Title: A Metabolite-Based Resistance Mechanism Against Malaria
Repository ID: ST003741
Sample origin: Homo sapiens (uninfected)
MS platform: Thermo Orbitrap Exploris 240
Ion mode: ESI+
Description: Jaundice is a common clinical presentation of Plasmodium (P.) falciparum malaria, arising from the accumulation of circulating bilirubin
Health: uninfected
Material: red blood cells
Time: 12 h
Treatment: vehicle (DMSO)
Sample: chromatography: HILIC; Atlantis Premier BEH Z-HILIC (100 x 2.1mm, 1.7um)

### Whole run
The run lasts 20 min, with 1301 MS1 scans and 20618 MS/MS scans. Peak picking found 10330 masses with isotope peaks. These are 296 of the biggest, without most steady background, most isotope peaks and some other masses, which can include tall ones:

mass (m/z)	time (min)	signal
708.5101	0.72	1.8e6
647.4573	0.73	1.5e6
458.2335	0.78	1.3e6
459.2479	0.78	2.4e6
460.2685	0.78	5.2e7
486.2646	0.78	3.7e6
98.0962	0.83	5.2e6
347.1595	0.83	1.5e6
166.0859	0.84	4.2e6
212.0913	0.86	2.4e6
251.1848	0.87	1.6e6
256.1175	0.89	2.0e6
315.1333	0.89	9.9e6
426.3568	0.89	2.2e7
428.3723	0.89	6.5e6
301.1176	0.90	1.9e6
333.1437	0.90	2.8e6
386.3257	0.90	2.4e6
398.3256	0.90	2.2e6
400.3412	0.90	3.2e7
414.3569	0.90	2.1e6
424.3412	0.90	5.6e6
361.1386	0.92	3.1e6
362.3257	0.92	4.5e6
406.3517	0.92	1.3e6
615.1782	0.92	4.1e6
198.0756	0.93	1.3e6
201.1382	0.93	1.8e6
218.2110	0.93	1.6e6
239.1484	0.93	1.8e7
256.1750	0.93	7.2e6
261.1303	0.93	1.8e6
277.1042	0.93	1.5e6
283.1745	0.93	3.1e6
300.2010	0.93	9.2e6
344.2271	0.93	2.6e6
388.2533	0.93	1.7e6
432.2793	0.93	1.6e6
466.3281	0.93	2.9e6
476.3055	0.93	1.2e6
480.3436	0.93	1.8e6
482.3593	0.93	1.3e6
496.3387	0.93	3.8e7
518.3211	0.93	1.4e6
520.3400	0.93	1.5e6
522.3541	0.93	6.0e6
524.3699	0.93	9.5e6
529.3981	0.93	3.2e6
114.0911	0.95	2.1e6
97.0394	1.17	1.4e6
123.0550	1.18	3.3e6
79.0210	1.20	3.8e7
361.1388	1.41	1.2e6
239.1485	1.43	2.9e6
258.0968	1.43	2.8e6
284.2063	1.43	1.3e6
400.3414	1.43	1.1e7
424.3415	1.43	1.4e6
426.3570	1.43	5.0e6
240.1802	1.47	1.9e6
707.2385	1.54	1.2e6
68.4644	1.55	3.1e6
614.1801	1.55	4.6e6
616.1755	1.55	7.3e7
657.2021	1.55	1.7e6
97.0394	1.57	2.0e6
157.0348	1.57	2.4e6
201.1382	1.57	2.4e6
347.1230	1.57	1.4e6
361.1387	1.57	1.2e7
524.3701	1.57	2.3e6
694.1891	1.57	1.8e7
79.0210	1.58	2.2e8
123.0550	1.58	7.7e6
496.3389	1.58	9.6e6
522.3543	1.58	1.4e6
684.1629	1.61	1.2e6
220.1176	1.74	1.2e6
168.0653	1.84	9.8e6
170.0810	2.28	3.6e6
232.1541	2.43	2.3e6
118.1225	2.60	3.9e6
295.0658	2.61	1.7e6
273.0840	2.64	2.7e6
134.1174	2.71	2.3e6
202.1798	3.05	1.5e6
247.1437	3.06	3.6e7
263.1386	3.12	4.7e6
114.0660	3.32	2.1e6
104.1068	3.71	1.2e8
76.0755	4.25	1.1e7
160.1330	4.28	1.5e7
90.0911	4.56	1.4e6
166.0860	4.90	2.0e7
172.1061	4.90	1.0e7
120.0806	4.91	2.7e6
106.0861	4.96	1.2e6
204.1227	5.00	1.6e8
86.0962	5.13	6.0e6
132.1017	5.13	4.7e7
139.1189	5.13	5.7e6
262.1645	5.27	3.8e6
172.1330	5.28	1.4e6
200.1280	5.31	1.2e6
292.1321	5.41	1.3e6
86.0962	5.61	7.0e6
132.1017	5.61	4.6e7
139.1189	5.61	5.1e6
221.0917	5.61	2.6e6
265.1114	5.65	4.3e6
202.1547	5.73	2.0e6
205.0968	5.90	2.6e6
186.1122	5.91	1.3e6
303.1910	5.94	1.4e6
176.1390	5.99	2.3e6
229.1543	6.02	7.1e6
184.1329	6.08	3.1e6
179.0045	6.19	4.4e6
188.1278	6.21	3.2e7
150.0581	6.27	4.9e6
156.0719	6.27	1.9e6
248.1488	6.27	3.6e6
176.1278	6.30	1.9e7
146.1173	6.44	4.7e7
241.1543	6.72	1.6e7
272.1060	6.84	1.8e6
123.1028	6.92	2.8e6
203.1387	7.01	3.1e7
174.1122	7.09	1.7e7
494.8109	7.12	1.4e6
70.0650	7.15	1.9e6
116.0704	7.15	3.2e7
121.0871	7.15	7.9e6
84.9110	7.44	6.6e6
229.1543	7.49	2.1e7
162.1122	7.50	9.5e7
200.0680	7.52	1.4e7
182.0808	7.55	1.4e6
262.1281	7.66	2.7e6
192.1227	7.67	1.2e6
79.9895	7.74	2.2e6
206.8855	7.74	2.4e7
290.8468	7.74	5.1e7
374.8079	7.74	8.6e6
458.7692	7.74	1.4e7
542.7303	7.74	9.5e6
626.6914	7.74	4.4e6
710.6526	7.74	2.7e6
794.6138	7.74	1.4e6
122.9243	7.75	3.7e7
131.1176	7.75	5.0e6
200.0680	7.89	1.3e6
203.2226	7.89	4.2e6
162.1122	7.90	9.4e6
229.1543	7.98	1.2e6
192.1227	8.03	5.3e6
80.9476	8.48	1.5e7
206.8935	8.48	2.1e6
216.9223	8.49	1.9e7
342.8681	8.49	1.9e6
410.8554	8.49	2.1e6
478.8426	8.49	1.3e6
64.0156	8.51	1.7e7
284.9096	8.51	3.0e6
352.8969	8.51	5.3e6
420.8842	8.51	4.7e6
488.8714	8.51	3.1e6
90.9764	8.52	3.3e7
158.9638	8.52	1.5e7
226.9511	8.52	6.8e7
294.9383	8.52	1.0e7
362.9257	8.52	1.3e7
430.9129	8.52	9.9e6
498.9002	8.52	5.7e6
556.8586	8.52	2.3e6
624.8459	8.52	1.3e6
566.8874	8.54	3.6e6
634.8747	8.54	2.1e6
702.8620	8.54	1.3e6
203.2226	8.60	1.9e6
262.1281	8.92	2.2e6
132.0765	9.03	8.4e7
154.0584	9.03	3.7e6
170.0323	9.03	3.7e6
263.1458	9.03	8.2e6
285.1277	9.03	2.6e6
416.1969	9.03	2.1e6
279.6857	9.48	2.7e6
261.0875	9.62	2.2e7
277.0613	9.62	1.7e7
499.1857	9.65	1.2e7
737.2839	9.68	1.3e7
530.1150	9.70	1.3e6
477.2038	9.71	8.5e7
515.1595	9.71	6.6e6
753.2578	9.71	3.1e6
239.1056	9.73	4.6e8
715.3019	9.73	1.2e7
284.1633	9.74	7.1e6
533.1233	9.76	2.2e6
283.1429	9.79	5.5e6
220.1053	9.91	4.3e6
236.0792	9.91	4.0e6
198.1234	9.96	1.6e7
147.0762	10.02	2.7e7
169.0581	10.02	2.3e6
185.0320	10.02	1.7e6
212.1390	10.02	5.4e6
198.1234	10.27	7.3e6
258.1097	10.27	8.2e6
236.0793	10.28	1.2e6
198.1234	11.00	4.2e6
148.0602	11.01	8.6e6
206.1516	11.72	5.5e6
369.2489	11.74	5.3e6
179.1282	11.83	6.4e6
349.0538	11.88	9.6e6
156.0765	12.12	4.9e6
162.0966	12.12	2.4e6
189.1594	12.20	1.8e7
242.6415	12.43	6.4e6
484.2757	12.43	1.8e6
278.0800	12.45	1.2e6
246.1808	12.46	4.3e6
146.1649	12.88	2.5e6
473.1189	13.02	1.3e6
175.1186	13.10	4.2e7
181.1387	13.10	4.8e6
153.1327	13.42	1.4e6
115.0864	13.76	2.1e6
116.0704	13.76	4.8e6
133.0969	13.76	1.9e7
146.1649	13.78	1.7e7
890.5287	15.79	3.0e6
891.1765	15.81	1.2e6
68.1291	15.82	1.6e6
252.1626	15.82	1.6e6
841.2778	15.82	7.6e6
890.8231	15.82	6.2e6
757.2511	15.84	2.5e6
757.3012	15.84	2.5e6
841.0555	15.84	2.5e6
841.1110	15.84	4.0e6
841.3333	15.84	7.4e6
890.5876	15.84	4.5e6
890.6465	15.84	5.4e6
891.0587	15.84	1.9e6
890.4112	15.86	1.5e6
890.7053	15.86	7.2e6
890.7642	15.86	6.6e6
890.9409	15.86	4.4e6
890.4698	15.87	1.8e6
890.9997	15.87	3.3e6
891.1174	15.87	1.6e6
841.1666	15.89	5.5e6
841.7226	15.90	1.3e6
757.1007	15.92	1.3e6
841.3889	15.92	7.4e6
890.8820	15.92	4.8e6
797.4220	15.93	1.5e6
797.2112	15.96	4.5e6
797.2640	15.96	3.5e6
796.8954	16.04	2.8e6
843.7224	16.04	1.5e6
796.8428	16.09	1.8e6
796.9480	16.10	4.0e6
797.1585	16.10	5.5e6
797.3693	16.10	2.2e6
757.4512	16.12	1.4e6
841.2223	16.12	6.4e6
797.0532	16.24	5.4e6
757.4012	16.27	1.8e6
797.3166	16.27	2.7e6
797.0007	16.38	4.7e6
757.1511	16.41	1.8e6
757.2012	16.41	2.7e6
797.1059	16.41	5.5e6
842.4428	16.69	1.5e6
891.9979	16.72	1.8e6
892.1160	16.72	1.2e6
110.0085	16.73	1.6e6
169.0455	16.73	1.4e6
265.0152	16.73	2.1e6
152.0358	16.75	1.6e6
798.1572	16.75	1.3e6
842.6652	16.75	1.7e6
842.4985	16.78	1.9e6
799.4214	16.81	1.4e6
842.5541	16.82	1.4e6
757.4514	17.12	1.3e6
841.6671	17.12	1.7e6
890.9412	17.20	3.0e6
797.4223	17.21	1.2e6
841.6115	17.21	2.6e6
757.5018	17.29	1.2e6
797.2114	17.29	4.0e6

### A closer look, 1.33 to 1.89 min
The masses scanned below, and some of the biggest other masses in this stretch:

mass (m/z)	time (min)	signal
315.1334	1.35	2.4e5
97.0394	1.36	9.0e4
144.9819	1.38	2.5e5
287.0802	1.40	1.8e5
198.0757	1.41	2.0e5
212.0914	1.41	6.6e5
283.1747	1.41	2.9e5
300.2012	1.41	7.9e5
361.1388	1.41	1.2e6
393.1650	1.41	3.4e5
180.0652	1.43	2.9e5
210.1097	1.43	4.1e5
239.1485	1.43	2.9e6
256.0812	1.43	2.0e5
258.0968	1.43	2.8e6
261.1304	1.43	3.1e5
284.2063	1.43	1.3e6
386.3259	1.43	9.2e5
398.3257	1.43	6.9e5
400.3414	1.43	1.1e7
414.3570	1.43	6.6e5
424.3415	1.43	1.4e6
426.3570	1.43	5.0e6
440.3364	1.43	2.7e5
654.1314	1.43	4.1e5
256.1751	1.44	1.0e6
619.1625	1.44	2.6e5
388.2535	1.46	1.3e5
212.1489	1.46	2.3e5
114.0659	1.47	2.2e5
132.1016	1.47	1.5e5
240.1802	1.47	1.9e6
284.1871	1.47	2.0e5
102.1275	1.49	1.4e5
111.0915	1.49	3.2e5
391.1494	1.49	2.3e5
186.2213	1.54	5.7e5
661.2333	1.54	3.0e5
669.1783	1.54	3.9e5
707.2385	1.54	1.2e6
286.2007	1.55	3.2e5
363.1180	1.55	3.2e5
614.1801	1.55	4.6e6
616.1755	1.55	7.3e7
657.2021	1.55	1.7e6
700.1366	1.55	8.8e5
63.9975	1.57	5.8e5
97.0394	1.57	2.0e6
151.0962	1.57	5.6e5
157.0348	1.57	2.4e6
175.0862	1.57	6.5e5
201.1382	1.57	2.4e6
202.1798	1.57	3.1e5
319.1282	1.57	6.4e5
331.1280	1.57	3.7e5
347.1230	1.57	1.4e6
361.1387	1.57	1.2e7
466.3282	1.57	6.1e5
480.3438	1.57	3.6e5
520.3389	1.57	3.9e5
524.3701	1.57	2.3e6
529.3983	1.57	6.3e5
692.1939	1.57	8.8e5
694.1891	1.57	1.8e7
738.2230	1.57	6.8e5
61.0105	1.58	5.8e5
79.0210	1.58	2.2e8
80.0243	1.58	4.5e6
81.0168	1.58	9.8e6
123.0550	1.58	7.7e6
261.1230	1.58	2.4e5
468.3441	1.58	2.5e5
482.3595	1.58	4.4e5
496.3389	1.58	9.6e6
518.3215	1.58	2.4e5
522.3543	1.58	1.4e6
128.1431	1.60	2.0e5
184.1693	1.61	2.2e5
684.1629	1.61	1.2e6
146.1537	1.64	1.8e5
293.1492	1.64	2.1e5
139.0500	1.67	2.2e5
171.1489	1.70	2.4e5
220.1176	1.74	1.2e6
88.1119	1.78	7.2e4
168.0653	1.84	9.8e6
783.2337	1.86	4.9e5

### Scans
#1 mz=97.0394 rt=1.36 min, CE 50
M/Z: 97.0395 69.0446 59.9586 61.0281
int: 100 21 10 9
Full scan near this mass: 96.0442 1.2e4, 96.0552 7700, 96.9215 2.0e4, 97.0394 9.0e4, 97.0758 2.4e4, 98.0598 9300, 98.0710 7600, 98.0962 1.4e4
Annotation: Ion C4H5N2O+, likely [M+H]+ of C4H4N2O; structure open.
Chance of each structure for C4H4N2O [M+H]+: Pyrimidone, Oc1ncccn1 32%; not listed 68%
Fragment ions: 97.0395 = C4H5N2O+ precursor; 69.0446 = C3H5N2+ (CO lost)

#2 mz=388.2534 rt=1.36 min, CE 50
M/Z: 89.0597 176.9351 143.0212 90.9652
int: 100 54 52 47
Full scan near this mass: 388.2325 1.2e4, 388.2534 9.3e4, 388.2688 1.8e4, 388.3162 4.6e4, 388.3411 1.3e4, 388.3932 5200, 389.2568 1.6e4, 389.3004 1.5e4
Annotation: Best ion formula, uncertain: C16H38NO9+. The spectrum may be mixed.
Fragment ions: 89.0597 = C4H9O2+

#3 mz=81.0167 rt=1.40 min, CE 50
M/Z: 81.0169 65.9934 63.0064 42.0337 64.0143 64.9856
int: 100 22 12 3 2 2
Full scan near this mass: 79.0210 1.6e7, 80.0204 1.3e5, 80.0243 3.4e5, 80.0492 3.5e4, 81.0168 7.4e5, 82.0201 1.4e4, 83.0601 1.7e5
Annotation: Losses from the precursor: H2O to 63.0064. Fragments with one fitting formula: 42.0337 C2H4N+.

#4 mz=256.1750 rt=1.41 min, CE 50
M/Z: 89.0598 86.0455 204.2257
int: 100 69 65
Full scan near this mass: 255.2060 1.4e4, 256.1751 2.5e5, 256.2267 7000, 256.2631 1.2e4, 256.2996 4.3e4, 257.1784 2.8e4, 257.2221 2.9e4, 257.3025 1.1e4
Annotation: Composition C10H26NO6+; not identified further. Another ion of the same compound would help confirm this.

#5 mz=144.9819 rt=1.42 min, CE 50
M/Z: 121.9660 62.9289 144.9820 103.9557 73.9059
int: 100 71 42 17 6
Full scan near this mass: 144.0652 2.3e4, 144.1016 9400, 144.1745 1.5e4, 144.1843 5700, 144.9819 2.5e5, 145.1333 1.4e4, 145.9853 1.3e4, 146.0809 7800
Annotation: Reads as inorganic or metal-containing ion.

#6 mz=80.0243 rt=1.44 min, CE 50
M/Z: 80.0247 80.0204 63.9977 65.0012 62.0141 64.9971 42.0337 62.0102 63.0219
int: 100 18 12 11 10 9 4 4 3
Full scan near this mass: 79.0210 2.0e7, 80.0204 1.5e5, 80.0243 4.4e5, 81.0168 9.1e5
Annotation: Composition C2H7OS+; not identified further. What was isolated is the M+1 isotope of that ion.

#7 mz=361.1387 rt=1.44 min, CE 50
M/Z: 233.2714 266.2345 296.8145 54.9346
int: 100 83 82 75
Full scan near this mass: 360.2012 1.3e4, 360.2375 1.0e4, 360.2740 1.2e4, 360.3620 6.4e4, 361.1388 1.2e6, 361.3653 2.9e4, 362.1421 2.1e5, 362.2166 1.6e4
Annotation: Composition C18H21N2O6+; not identified further. This scan alone may not settle the call. Some main peaks are unassigned, so the spectrum may be mixed.

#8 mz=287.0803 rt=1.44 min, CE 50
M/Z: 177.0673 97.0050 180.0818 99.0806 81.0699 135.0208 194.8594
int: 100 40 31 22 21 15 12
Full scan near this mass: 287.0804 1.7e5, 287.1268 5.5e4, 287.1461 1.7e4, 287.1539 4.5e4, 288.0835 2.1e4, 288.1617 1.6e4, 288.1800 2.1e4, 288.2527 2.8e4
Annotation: [M+H]+ of C9H20O6P2; a weak lead is CCC1(COP(C)(=O)OC)COP(C)(=O)OC1 or something close to it. Likely class: Organooxygen compounds.
Chance of each structure for C9H20O6P2 [M+H]+: CCC1(COP(C)(=O)OC)COP(C)(=O)OC1 44%; not listed 56%
Fragment ions: 177.0673 = C7H14O3P+; 135.0208 = C4H8O3P+; 99.0806 = C6H11O+; 97.0050 = CH6O3P+; 81.0699 = C6H9+

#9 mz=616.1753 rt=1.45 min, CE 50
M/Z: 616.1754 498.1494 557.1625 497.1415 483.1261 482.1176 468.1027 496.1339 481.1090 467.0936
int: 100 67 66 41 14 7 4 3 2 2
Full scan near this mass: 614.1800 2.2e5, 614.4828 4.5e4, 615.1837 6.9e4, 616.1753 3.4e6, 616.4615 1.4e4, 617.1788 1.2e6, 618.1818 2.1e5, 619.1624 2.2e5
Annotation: Candidate ion formulas, none certain: C35H29F3NO4S+, score 0.26.

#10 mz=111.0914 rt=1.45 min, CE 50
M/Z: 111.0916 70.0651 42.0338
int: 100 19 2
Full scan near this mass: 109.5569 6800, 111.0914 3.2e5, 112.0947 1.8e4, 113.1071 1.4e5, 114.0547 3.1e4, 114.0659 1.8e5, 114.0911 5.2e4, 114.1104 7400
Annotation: Composition C6H11N2+; not identified further. This scan alone may not settle the call.
Fragment ions: 111.0916 = C6H11N2+ precursor; 70.0651 = C4H8N+ (C2H3N lost); 42.0338 = C2H4N+ (C4H7N lost)

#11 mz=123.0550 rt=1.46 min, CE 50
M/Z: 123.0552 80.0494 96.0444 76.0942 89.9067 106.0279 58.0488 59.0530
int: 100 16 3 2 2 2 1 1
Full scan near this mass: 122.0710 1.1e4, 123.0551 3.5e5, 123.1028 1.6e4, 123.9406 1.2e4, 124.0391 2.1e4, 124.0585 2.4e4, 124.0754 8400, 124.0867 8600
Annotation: [M+H]+ of C6H6N2O; a weak lead is Nicotinamide, NC(=O)c1cccnc1 or something close to it. Likely class: Pyridines and derivatives.
Chance of each structure for C6H6N2O [M+H]+: Nicotinamide, NC(=O)c1cccnc1 42%; not listed 58%
Fragment ions: 123.0552 = C6H7N2O+ precursor; 106.0279 = C6H4NO+ (NH3 lost); 96.0444 = C5H6NO+ (HCN lost); 80.0494 = C5H6N+ (HNCO lost)

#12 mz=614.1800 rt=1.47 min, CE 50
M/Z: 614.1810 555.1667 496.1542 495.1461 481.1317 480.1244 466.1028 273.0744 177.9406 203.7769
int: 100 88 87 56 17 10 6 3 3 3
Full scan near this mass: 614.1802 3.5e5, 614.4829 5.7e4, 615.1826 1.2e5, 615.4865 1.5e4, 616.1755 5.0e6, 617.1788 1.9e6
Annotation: Tentatively 5'-Methylthioinosine, CSCC1OC(n2cnc3c(=O)[nH]cnc32)C(O)C1O (C11H14N4O4S, [2M+NH4]+). Another ion of the same compound would help confirm this.
Fragment ions: 614.1810 = C22H32N9O8S2+ precursor; 555.1667 = C20H29N9O6S2+•; 496.1542 = C18H26N9O4S2+; 481.1317 = C19H25N6O5S2+

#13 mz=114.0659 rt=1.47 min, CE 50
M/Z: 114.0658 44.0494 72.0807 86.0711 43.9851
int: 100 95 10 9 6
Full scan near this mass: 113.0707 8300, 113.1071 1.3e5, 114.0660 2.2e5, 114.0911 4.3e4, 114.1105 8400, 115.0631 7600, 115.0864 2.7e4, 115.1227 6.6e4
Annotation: [M+H]+ of C4H7N3O, probably Creatinine, CN1CC(=O)NC1=N. Likely class: Carboxylic acids and derivatives.
Chance of each structure for C4H7N3O [M+H]+: Creatinine, CN1CC(=O)NC1=N 86%; not listed 14%
Fragment ions: 114.0658 = C4H8N3O+ precursor; 86.0711 = C3H8N3+ (CO lost); 44.0494 = C2H6N+ (C2H2N2O lost)

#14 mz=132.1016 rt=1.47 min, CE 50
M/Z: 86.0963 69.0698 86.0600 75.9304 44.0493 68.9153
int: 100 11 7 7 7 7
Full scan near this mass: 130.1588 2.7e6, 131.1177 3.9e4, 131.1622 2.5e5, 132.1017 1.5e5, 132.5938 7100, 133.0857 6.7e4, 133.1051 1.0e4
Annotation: [M+H]+ of C6H13NO2; probably Leucine, CC(C)CC(N)C(=O)O or a near isomer. Likely class: Carboxylic acids and derivatives.
Fragment ions: 86.0963 = C5H12N+ (CH2O2 lost); 86.0600 = C4H8NO+ (C2H6O lost); 69.0698 = C5H9+ (CH5NO2 lost); 44.0493 = C2H6N+ (C4H8O2 lost)

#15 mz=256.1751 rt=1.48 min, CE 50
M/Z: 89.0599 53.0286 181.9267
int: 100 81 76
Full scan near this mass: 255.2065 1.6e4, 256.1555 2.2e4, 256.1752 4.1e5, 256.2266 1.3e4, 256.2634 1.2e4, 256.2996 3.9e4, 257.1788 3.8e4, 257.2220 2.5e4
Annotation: Composition C10H26NO6+; not identified further. Another ion of the same compound would help confirm this.

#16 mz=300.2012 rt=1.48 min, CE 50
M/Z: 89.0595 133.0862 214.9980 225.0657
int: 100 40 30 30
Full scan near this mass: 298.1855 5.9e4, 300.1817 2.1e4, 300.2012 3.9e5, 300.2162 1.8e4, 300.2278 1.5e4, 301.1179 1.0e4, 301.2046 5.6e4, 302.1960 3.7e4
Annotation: [M+NH4]+ of C12H26O7; a weak lead is Hexaethylene glycol, OCCOCCOCCOCCOCCOCCO or something close to it.
Chance of each structure for C12H26O7 [M+NH4]+: Hexaethylene glycol, OCCOCCOCCOCCOCCOCCO 49%; not listed 51%
Fragment ions: 133.0862 = C6H13O3+; 89.0595 = C4H9O2+

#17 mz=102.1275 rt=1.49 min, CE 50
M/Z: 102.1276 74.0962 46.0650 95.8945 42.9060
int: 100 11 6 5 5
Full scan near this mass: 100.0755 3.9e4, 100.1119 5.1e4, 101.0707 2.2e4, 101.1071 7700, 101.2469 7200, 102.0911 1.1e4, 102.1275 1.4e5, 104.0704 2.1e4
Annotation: Ion C6H16N+, likely [M+H]+ of C6H15N; structure open.
Chance of each structure for C6H15N [M+H]+: Triethylamine, CCN(CC)CC 48%; hexylamine, CCCCCCN 7%; not listed 45%
Fragment ions: 102.1276 = C6H16N+ precursor; 74.0962 = C4H12N+ (C2H4 lost); 46.0650 = C2H8N+ (C4H8 lost)

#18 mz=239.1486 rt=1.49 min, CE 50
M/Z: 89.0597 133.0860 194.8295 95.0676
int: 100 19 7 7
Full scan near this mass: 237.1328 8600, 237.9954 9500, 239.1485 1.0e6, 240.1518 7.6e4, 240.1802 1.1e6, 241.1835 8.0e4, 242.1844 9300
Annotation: Tentatively pentaethylene glycol, OCCOCCOCCOCCOCCO (C10H22O6, [M+H]+). Likely class: Organooxygen compounds.
Chance of each structure for C10H22O6 [M+H]+: pentaethylene glycol, OCCOCCOCCOCCOCCO 59%; not listed 41%
Fragment ions: 133.0860 = C6H13O3+; 89.0597 = C4H9O2+

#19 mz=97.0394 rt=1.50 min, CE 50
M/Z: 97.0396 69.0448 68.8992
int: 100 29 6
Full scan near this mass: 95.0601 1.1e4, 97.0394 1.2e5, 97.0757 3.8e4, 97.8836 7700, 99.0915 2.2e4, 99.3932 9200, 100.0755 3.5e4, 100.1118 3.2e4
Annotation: Ion C4H5N2O+, likely [M+H]+ of C4H4N2O; structure open.
Chance of each structure for C4H4N2O [M+H]+: Pyrimidone, Oc1ncccn1 11%; 3(2H)-Pyridazinone, O=c1cccn[nH]1 3%; not listed 86%
Fragment ions: 97.0396 = C4H5N2O+ precursor; 69.0448 = C3H5N2+ (CO lost)

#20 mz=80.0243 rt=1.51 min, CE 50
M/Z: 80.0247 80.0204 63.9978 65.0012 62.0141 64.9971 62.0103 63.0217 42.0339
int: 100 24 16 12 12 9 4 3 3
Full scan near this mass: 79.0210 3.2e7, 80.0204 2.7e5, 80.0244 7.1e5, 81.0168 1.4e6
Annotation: Composition C2H7OS+; not identified further. What was isolated is the M+1 isotope of that ion.

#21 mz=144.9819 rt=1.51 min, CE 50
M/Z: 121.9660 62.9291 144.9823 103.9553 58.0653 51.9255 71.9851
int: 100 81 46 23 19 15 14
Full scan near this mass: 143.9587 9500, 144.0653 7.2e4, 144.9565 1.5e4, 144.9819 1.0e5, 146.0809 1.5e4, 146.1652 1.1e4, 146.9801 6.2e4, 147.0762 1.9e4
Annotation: Reads as inorganic or metal-containing ion. This scan alone may not settle the call.

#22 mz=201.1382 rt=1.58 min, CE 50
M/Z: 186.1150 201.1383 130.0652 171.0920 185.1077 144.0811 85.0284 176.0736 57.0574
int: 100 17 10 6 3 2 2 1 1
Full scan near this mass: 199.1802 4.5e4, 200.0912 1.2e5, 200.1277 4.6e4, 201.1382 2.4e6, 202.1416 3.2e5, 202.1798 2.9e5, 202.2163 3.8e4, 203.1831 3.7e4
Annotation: Ion C13H17N2+, likely [M+H]+ of C13H16N2; structure open.
Fragment ions: 201.1383 = C13H17N2+ precursor; 186.1150 = C12H14N2+•; 171.0920 = C11H11N2+ (C2H6 lost); 130.0652 = C9H8N+ (C4H9N lost)

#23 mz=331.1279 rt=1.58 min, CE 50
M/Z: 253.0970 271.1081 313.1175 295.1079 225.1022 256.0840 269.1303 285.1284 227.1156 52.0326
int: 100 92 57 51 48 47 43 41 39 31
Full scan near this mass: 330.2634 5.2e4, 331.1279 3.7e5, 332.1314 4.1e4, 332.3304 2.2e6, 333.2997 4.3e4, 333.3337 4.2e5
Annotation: Composition C17H19N2O5+; not identified further.
Fragment ions: 313.1175 = C17H17N2O4+ (H2O lost); 295.1079 = C17H15N2O3+ (2 H2O lost); 271.1081 = C15H15N2O3+ (C2H4O2 lost); 256.0840 = C14H12N2O3+•; 253.0970 = C15H13N2O2+ (C2H6O3 lost); 225.1022 = C14H13N2O+

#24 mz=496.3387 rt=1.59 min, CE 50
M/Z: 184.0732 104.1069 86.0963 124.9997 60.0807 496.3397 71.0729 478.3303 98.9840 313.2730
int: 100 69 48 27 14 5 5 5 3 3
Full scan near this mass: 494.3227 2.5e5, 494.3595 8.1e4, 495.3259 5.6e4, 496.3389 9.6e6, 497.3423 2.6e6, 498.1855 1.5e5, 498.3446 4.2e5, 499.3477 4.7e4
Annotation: Lipid: LPC 16:0 (C24H50NO7P, [M+H]+). Branching and the place of the chain on the backbone are not determined.
Fragment ions: 496.3397 = C24H51NO7P+ precursor; 184.0732 = C5H15NO4P+; 124.9997 = C2H6O4P+; 104.1069 = C5H14NO+; 86.0963 = C5H12N+; 60.0807 = C3H10N+

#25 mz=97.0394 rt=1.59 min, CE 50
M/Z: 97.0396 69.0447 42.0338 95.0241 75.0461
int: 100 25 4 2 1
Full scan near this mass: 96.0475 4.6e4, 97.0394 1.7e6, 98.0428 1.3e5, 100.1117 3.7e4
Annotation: Ion C4H5N2O+, likely [M+H]+ of C4H4N2O; structure open.
Chance of each structure for C4H4N2O [M+H]+: 1H-imidazole-5-carbaldehyde, O=Cc1cnc[nH]1 49%; not listed 51%
Fragment ions: 97.0396 = C4H5N2O+ precursor; 69.0447 = C3H5N2+ (CO lost); 42.0338 = C2H4N+ (C2HNO lost)

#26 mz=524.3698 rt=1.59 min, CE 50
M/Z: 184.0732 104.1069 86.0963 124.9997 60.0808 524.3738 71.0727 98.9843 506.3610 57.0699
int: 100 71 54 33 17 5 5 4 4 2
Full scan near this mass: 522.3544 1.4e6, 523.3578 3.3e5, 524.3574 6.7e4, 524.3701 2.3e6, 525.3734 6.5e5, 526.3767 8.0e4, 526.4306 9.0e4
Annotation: Fragments are those of a lysophosphatidylcholine. Mass fits LPC 18:0, C26H54NO7P, as [M+H]+.
Fragment ions: 524.3738 = C26H55NO7P+ precursor; 506.3610 = C26H53NO6P+ (H2O lost); 184.0732 = C5H15NO4P+; 124.9997 = C2H6O4P+; 104.1069 = C5H14NO+; 98.9843 = H4O4P+; 86.0963 = C5H12N+; 60.0808 = C3H10N+

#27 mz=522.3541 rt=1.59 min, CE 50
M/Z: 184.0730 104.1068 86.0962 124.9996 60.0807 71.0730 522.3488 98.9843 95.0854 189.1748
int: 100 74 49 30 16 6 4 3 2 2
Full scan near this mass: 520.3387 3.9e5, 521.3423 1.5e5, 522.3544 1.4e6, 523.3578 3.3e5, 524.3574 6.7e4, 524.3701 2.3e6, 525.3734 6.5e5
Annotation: Level 3: LPC 18:1 | C26H52NO7P | [M+H]+. Double-bond position and branching are not determined.
Fragment ions: 522.3488 = C26H53NO7P+ precursor; 184.0730 = C5H15NO4P+; 124.9996 = C2H6O4P+; 104.1068 = C5H14NO+; 86.0962 = C5H12N+; 60.0807 = C3H10N+

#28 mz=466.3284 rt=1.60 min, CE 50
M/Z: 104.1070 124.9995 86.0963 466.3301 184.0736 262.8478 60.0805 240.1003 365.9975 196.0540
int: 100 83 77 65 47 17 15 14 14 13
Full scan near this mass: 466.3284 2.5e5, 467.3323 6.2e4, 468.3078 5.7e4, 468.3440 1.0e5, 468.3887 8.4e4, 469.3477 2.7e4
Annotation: [M+H]+ of LPC O-15:1, C23H48NO6P.
Fragment ions: 466.3301 = C23H49NO6P+ precursor; 240.1003 = C8H19NO5P+; 184.0736 = C5H15NO4P+; 124.9995 = C2H6O4P+; 104.1070 = C5H14NO+; 86.0963 = C5H12N+; 60.0805 = C3H10N+

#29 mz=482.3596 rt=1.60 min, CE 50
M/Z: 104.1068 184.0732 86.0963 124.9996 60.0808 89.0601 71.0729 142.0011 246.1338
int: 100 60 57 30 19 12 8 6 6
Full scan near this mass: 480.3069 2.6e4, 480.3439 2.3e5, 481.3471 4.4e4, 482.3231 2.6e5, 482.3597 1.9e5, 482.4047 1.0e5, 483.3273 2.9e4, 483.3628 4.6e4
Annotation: LPC O-16:0, C24H52NO6P, [M+H]+ (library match). Branching and the place of the chain on the backbone are not determined. Compound class: ether lysophosphatidylcholine.
Fragment ions: 184.0732 = C5H15NO4P+; 124.9996 = C2H6O4P+; 104.1068 = C5H14NO+; 86.0963 = C5H12N+; 60.0808 = C3H10N+

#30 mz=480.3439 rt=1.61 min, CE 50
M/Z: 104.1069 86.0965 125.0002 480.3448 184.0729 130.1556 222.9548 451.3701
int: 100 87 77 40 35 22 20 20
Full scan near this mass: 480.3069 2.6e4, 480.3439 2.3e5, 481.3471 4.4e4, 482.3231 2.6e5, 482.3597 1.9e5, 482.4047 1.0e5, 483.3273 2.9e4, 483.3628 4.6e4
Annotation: Ion C24H51NO6P+, likely [M+H]+ of C24H50NO6P; structure open. Likely class: Glycerophospholipids.
Fragment ions: 480.3448 = C24H51NO6P+ precursor; 184.0729 = C5H15NO4P+; 125.0002 = C2H6O4P+; 104.1069 = C5H14NO+; 86.0965 = C5H12N+

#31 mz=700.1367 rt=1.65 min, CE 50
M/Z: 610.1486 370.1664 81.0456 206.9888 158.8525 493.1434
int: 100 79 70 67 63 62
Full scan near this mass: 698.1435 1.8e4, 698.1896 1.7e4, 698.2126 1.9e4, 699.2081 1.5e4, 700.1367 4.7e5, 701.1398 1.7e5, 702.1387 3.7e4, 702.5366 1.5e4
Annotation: Ion C26H30ClF3N3O14+; neutral C26H29ClF3N3O14, RDBE 12; structure open.

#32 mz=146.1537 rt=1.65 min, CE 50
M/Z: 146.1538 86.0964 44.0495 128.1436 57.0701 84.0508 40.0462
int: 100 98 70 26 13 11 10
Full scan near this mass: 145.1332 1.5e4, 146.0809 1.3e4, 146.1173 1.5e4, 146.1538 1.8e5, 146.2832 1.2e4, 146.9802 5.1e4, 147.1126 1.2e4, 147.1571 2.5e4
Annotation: Ion C8H20NO+, likely [M+H]+ of C8H19NO; structure open. Likely class: Organonitrogen compounds.
Chance of each structure for C8H19NO [M+H]+: N,N-dibutylhydroxylamine, CCCCN(O)CCCC 7%; 4-(butylamino)butan-2-ol, CCCCNCCC(C)O 6%; not listed 87%
Fragment ions: 146.1538 = C8H20NO+ precursor; 128.1436 = C8H18N+ (H2O lost); 86.0964 = C5H12N+ (C3H8O lost); 57.0701 = C4H9+ (C4H11NO lost); 44.0495 = C2H6N+

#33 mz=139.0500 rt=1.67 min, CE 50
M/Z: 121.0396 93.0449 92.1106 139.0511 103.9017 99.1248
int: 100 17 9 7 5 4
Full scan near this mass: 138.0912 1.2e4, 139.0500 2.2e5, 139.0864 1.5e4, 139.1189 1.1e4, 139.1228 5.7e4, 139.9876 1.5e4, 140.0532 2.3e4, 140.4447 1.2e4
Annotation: Ion C6H7N2O2+, likely [M+H]+ of C6H6N2O2; structure open.
Chance of each structure for C6H6N2O2 [M+H]+: Urocanic acid, O=C(O)C=Cc1cnc[nH]1 43%; 2-aminonicotinic acid, Nc1ncccc1C(=O)O 6%; Nicoxamat, O=C(NO)c1cccnc1 5%; not listed 46%
Fragment ions: 139.0511 = C6H7N2O2+ precursor; 121.0396 = C6H5N2O+ (H2O lost); 93.0449 = C5H5N2+ (CH2O2 lost)

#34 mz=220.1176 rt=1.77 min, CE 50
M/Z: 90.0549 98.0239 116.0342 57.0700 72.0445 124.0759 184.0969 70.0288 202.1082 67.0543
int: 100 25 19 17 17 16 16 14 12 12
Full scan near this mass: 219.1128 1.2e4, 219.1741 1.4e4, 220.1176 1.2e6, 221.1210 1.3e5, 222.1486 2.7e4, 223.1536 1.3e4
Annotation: Putatively pantothenic acid (C9H17NO5, [M+H]+): CC(C)(CO)C(O)C(=O)NCCC(=O)O Regioisomers cannot be ruled out by MS2. Class: Organooxygen compounds.
Fragment ions: 202.1082 = C9H16NO4+ (H2O lost); 184.0969 = C9H14NO3+ (2 H2O lost); 124.0759 = C7H10NO+; 116.0342 = C4H6NO3+ (*C(=O)NCCC(=O)O); 98.0239 = C4H4NO2+; 90.0549 = C3H8NO2+; 72.0445 = C3H6NO+; 70.0288 = C3H4NO+; 67.0543 = C5H7+; 57.0700 = C4H9+

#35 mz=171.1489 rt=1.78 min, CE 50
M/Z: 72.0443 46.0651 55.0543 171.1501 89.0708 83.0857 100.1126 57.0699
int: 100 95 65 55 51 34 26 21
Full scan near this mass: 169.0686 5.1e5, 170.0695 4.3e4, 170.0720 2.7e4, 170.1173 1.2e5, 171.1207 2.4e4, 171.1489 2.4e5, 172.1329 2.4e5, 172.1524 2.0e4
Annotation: 3-Cyclohexyl-1,1-dimethylurea, CN(C)C(=O)NC1CCCCC1; C9H18N2O, [M+H]+. No standard was run. Likely class: Organic carbonic acids and derivatives.
Chance of each structure for C9H18N2O [M+H]+: 3-Cyclohexyl-1,1-dimethylurea, CN(C)C(=O)NC1CCCCC1 92%; not listed 8%
Fragment ions: 171.1501 = C9H19N2O+ precursor; 100.1126 = C6H14N+ (*NC1CCCCC1); 89.0708 = C3H9N2O+ (C6H10 lost); 83.0857 = C6H11+ (*C1CCCCC1); 72.0443 = C3H6NO+ (C6H13N lost); 57.0699 = C4H9+; 55.0543 = C4H7+; 46.0651 = C2H8N+

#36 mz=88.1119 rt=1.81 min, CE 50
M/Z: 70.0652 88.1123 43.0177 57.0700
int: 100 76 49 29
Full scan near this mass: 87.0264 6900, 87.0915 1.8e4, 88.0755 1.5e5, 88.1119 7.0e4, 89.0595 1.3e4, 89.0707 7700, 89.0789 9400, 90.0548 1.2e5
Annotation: Composition C5H14N+; not identified further. This scan alone may not settle the call. The spectrum may be mixed.

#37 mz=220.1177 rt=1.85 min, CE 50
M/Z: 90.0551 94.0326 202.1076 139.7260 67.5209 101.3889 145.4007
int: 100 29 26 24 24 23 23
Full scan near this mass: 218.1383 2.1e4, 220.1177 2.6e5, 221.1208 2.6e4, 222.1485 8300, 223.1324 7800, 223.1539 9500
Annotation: Tentatively pantothenic acid, CC(C)(CO)C(O)C(=O)NCCC(=O)O (C9H17NO5, [M+H]+).
Chance of each structure for C9H17NO5 [M+H]+: pantothenic acid, CC(C)(CO)C(O)C(=O)NCCC(=O)O 51%; not listed 49%
Fragment ions: 202.1076 = C9H16NO4+ (H2O lost); 90.0551 = C3H8NO2+

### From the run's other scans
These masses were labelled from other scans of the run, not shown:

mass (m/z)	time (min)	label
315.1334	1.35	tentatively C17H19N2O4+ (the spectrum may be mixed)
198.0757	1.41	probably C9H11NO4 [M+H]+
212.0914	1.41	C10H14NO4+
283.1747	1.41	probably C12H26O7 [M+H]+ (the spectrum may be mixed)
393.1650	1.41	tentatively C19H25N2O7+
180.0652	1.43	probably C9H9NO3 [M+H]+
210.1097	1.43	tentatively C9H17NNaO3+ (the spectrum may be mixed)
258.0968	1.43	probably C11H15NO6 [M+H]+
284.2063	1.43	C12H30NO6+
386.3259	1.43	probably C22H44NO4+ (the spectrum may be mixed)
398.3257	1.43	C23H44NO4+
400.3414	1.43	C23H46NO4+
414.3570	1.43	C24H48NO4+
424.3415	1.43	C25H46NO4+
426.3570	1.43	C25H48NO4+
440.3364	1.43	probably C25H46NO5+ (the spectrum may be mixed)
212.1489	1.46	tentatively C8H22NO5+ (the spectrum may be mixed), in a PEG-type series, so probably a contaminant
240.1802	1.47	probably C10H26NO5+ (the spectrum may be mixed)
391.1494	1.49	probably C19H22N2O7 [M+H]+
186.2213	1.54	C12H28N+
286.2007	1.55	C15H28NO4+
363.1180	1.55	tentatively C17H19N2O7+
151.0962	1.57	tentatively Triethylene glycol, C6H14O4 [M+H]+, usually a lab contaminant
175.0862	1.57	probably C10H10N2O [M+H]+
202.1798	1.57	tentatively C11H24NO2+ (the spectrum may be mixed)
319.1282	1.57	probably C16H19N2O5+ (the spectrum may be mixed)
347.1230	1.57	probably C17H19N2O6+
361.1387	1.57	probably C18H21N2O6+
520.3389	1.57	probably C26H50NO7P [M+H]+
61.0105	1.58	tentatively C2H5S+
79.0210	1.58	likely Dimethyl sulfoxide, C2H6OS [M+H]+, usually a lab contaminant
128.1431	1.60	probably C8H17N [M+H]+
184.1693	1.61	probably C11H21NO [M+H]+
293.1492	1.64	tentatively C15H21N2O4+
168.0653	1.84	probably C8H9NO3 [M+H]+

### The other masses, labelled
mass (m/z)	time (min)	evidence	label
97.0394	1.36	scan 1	probably C4H4N2O [M+H]+
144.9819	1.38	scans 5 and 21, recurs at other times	probably an inorganic or metal-containing ion (perhaps background, or a peak's tail)
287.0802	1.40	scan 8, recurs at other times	tentatively CCC1(COP(C)(=O)OC)COP(C)(=O)OC1 or an isomer, C9H20O6P2 [M+H]+, usually a lab contaminant (perhaps background, or a peak's tail)
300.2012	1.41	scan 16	tentatively Hexaethylene glycol or an isomer, C12H26O7 [M+NH4]+, usually a lab contaminant
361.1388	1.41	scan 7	probably C18H21N2O6+ (the spectrum may be mixed)
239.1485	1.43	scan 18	tentatively pentaethylene glycol, C10H22O6 [M+H]+, usually a lab contaminant
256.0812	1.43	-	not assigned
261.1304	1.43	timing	probably [M+Na]+ of the molecule that gives 239.1485 (tentatively pentaethylene glycol), usually a lab contaminant
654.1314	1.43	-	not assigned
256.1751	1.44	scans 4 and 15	probably C10H26NO6+, in a PEG-type series, so probably a contaminant
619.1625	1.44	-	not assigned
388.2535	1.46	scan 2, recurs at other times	tentatively C16H38NO9+ (the spectrum may be mixed) (perhaps background, or a peak's tail)
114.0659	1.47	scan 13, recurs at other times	likely Creatinine, C4H7N3O [M+H]+ (perhaps background, or a peak's tail)
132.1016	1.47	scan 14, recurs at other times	likely Leucine or an isomer, C6H13NO2 [M+H]+ (perhaps background, or a peak's tail)
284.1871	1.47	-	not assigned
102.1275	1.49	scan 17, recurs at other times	probably C6H15N [M+H]+ (perhaps background, or a peak's tail)
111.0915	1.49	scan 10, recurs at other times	probably C6H11N2+ (perhaps background, or a peak's tail)
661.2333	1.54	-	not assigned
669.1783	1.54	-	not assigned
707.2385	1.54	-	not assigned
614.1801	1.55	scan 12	tentatively 5'-Methylthioinosine, C11H14N4O4S [2M+NH4]+
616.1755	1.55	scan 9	not assigned
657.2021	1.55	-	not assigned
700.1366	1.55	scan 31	C26H30ClF3N3O14+
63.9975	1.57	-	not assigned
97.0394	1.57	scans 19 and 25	probably C4H4N2O [M+H]+
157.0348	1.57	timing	probably [2M+H]+ of the molecule that gives 79.0210 (likely Dimethyl sulfoxide), usually a lab contaminant
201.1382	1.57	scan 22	probably C13H16N2 [M+H]+
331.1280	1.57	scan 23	C17H19N2O5+
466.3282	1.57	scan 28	LPC O-15:1, C23H48NO6P [M+H]+
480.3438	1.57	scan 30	probably C24H50NO6P [M+H]+
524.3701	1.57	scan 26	LPC 18:0, C26H54NO7P [M+H]+
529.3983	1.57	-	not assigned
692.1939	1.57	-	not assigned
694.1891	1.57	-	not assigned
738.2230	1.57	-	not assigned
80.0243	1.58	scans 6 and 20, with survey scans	probably an isotope peak of 79.0210
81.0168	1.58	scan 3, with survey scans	probably an isotope peak of 79.0210
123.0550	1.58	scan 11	tentatively Nicotinamide or an isomer, C6H6N2O [M+H]+
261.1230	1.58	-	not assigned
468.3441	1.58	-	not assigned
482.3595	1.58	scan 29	putatively LPC O-16:0, C24H52NO6P [M+H]+
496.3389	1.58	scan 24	LPC 16:0, C24H50NO7P [M+H]+
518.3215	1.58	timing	probably [M+Na]+ of the molecule that gives 496.3389 (LPC 16:0)
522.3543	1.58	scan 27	LPC 18:1, C26H52NO7P [M+H]+
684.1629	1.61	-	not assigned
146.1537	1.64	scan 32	probably C8H19NO [M+H]+
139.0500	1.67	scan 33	probably C6H6N2O2 [M+H]+
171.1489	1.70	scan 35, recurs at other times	3-Cyclohexyl-1,1-dimethylurea, C9H18N2O [M+H]+ (perhaps background, or a peak's tail)
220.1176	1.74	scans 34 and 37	putatively pantothenic acid, C9H17NO5 [M+H]+
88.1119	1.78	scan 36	probably C5H14N+ (the spectrum may be mixed)
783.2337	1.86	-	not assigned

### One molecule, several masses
- At 1.43 min, 2 masses probably come from one molecule, tentatively pentaethylene glycol (C10H22O6), usually a lab contaminant: 239.1485 [M+H]+ and 261.1304 [M+Na]+.
- At 1.58 min, 2 masses probably come from one molecule, LPC 16:0 (C24H50NO7P): 496.3389 [M+H]+ and 518.3215 [M+Na]+.
- At 1.58 min, 2 masses probably come from one molecule, likely Dimethyl sulfoxide (C2H6OS), usually a lab contaminant: 79.0210 [M+H]+ and 157.0348 [2M+H]+.